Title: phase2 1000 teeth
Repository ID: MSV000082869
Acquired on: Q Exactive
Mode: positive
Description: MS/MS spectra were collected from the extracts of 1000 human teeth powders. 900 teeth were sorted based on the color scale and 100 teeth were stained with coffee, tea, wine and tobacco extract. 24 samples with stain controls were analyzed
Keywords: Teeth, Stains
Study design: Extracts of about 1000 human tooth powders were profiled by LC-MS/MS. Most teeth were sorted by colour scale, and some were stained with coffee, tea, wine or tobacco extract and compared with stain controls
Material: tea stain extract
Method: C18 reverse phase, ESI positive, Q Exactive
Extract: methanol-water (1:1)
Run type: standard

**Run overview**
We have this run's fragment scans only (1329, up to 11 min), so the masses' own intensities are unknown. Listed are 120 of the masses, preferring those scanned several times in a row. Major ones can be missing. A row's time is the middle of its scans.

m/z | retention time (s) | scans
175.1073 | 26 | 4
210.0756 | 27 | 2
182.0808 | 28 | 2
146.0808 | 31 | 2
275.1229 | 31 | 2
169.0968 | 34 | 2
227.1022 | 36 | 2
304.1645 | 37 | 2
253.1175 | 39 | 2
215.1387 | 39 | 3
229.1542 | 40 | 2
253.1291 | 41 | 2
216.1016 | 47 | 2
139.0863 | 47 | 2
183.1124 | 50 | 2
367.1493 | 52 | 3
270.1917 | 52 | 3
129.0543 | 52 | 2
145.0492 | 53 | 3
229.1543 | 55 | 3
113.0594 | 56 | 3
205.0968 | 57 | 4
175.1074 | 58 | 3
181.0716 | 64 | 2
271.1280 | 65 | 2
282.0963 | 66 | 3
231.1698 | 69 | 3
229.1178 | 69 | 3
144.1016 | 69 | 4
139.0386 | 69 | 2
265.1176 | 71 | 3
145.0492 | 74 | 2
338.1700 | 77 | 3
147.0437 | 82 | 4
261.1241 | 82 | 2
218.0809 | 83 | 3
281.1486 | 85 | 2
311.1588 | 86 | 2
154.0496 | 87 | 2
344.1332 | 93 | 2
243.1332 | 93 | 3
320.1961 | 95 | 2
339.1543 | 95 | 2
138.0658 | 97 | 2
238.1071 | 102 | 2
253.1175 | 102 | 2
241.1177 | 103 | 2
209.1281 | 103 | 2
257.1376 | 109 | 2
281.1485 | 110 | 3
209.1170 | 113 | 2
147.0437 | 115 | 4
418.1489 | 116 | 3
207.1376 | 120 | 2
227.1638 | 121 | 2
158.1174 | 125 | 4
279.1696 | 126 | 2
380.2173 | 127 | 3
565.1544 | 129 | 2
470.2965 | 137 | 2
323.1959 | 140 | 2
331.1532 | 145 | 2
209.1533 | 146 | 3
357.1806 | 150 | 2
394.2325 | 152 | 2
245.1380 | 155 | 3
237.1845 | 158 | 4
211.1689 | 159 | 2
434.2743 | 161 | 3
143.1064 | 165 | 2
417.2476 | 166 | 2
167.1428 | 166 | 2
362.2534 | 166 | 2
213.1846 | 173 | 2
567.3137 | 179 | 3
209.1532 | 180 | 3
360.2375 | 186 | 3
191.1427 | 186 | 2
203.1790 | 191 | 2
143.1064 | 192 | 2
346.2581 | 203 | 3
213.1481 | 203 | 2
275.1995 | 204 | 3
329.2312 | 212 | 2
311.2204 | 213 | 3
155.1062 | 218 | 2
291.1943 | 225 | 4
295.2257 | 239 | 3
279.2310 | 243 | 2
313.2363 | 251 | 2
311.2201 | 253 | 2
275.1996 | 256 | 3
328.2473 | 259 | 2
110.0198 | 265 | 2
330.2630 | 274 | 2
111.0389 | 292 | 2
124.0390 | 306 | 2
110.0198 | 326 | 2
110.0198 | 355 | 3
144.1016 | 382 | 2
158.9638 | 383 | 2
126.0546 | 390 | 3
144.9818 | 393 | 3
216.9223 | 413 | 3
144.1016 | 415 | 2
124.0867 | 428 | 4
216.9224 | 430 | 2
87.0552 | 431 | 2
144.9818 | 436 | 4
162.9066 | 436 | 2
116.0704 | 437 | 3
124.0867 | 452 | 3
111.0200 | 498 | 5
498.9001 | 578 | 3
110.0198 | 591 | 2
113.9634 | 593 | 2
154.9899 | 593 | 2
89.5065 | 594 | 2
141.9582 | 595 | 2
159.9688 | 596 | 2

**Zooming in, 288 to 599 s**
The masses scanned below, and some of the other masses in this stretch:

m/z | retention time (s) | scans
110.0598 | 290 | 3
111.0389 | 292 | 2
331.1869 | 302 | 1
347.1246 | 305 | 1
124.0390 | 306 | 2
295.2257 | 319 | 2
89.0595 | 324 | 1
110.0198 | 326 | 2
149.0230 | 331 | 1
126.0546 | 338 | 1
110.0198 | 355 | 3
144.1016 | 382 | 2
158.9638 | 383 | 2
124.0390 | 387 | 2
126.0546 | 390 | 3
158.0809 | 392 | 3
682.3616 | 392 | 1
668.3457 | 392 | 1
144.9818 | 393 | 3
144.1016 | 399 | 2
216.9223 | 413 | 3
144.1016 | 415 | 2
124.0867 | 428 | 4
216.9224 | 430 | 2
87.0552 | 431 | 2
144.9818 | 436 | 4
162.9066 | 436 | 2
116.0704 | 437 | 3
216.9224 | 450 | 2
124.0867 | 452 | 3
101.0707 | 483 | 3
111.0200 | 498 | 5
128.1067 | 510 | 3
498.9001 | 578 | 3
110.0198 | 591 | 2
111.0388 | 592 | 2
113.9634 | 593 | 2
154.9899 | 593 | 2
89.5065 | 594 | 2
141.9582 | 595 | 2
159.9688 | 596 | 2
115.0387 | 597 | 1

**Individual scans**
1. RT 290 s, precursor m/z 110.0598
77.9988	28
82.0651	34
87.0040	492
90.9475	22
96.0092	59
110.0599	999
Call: Best ion formula, uncertain: C6H8NO+.

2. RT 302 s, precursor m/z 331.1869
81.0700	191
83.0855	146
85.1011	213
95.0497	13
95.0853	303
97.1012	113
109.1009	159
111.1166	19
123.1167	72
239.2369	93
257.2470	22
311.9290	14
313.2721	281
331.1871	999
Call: Best ion formula, uncertain: C18H28NaO4+. Another ion of the same compound would help confirm this. (p = 0.75).
Peak formulas, by exact mass:
  331.1871 C18H28NaO4+ precursor
  123.1167 C9H15+
  111.1166 C8H15+
  109.1009 C8H13+
  97.1012 C7H13+
  95.0853 C7H11+
  95.0497 C6H7O+
  85.1011 C6H13+
  83.0855 C6H11+
  81.0700 C6H9+

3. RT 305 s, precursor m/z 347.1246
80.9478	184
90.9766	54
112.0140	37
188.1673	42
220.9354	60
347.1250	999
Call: Best ion formula, uncertain: C20H20NaO4+.

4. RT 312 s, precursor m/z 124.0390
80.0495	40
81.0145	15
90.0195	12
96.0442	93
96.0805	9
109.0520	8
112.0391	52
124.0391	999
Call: Ion C6H6NO2+, likely [M+H]+ of C6H5NO2; structure open. (p = 0.79). Likely class: Pyridines and derivatives.
Chance of each structure for C6H5NO2 [M+H]+:
  nicotinic acid, O=C(O)c1cccnc1 0.30
  Isonicotinic acid, O=C(O)c1ccncc1 0.05
  1,4-dihydrofuro[3,4-b]pyrrol-6-one, O=C1OCc2cc[nH]c21 0.05
  none of these 0.60
Peak formulas, by exact mass:
  124.0391 C6H6NO2+ precursor
  96.0442 C5H6NO+ (CO lost)
  80.0495 C5H6N+ (CO2 lost)

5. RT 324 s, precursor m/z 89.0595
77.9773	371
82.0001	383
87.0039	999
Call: Best ion formula, uncertain: C4H9O2+.

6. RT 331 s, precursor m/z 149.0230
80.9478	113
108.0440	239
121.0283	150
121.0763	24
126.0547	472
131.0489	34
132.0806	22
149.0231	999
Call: Composition C8H5O3+; not identified further. A better scan would help confirm this.

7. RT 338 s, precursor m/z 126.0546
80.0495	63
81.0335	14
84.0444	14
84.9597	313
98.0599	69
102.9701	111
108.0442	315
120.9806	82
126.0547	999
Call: Composition C6H8NO2+; not identified further.

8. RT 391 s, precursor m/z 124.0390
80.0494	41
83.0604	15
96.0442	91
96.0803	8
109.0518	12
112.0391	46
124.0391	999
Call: Ion C6H6NO2+, likely [M+H]+ of C6H5NO2; structure open. (p = 0.78).
Peak formulas, by exact mass:
  124.0391 C6H6NO2+ precursor
  96.0442 C5H6NO+ (CO lost)
  80.0494 C5H6N+ (CO2 lost)

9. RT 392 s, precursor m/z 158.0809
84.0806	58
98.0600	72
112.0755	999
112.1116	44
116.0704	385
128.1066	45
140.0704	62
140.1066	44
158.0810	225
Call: Likely N-acetylproline, CC(=O)N1CCCC1C(=O)O (C7H11NO3, [M+H]+). (p = 0.90). Likely class: Carboxylic acids and derivatives.
Chance of each structure for C7H11NO3 [M+H]+:
  N-acetylproline, CC(=O)N1CCCC1C(=O)O 0.90
  none of these 0.10
Peak formulas, by exact mass:
  158.0810 C7H12NO3+ precursor
  140.0704 C7H10NO2+ (H2O lost)
  116.0704 C5H10NO2+ (C2H2O lost)
  112.0755 C6H10NO+ (CH2O2 lost)
  98.0600 C5H8NO+ (C2H4O2 lost)
  84.0806 C5H10N+ (C2H2O3 lost)

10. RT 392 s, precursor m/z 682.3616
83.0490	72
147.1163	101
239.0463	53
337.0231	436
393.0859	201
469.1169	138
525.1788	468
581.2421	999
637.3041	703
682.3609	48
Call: Neutral losses: C2H7N to 637.3041. By mass alone: 147.1163 C11H15+, 83.0490 C5H7O+. No confident formula. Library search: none.

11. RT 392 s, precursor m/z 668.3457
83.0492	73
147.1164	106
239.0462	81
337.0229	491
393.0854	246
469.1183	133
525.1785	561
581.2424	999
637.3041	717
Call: Neutral losses: CH5N to 637.3041. By mass alone: 147.1164 C11H15+, 83.0492 C5H7O+. No confident formula. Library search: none.

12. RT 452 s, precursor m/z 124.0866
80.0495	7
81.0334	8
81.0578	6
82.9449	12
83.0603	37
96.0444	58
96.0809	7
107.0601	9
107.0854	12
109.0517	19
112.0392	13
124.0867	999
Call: Composition C6H10N3+; not identified further. A better scan would help confirm this.

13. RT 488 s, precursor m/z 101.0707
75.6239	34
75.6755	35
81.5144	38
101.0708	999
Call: Best ion formula, uncertain: C4H9N2O+. A better scan would help confirm this.

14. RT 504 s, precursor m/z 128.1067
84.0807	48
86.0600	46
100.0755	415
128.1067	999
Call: Composition C7H14NO+; not identified further. A better scan would help confirm this. (p = 0.98).
Peak formulas, by exact mass:
  128.1067 C7H14NO+ precursor
  100.0755 C5H10NO+ (C2H4 lost)
  86.0600 C4H8NO+ (C3H6 lost)
  84.0807 C5H10N+ (C2H4O lost)

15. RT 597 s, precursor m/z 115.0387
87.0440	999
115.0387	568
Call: Ion C5H7O3+, likely [M+H]+ of C5H6O3; structure open. (p = 0.85).
Chance of each structure for C5H6O3 [M+H]+:
  2,3-dihydro-1,4-dioxepin-5-one, O=C1C=COCCO1 0.10
  2H-pyran-4,5-diol, OC1=CCOC=C1O 0.03
  none of these 0.87
Peak formulas, by exact mass:
  115.0387 C5H7O3+ precursor
  87.0440 C4H7O2+ (CO lost)

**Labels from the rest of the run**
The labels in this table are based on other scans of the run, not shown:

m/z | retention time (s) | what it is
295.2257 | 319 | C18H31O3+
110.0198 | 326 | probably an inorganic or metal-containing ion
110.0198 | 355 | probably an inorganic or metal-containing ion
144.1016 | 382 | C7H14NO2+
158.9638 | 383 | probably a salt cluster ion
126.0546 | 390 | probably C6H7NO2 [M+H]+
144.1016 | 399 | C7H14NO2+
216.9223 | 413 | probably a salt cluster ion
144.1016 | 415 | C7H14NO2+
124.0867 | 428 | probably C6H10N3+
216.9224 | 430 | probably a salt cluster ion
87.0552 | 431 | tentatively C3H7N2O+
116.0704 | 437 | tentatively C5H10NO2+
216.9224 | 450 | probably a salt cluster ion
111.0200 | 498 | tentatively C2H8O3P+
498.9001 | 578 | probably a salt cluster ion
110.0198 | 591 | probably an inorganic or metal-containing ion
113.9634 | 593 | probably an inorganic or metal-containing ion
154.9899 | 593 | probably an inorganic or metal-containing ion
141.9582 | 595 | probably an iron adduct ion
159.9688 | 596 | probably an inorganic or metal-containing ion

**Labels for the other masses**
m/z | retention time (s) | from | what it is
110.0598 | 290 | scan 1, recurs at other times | tentatively C6H8NO+ (perhaps background, or a peak's tail)
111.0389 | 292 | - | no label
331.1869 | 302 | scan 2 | tentatively C18H28NaO4+
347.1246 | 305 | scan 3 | tentatively C20H20NaO4+
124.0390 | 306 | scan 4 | probably C6H5NO2 [M+H]+
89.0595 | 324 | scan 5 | tentatively C4H9O2+
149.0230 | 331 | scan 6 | probably C8H5O3+
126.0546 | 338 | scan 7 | probably C6H8NO2+
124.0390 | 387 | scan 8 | probably C6H5NO2 [M+H]+
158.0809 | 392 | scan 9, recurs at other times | likely N-acetylproline, C7H11NO3 [M+H]+ (perhaps background, or a peak's tail)
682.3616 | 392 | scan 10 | no label
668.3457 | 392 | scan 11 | no label
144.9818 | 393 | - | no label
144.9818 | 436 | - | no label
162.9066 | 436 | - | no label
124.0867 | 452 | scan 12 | probably C6H10N3+
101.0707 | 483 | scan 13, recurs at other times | tentatively C4H9N2O+ (perhaps background, or a peak's tail)
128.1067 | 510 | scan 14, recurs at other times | probably C7H14NO+ (perhaps background, or a peak's tail)
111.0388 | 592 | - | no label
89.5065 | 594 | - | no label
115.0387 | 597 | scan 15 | probably C5H6O3 [M+H]+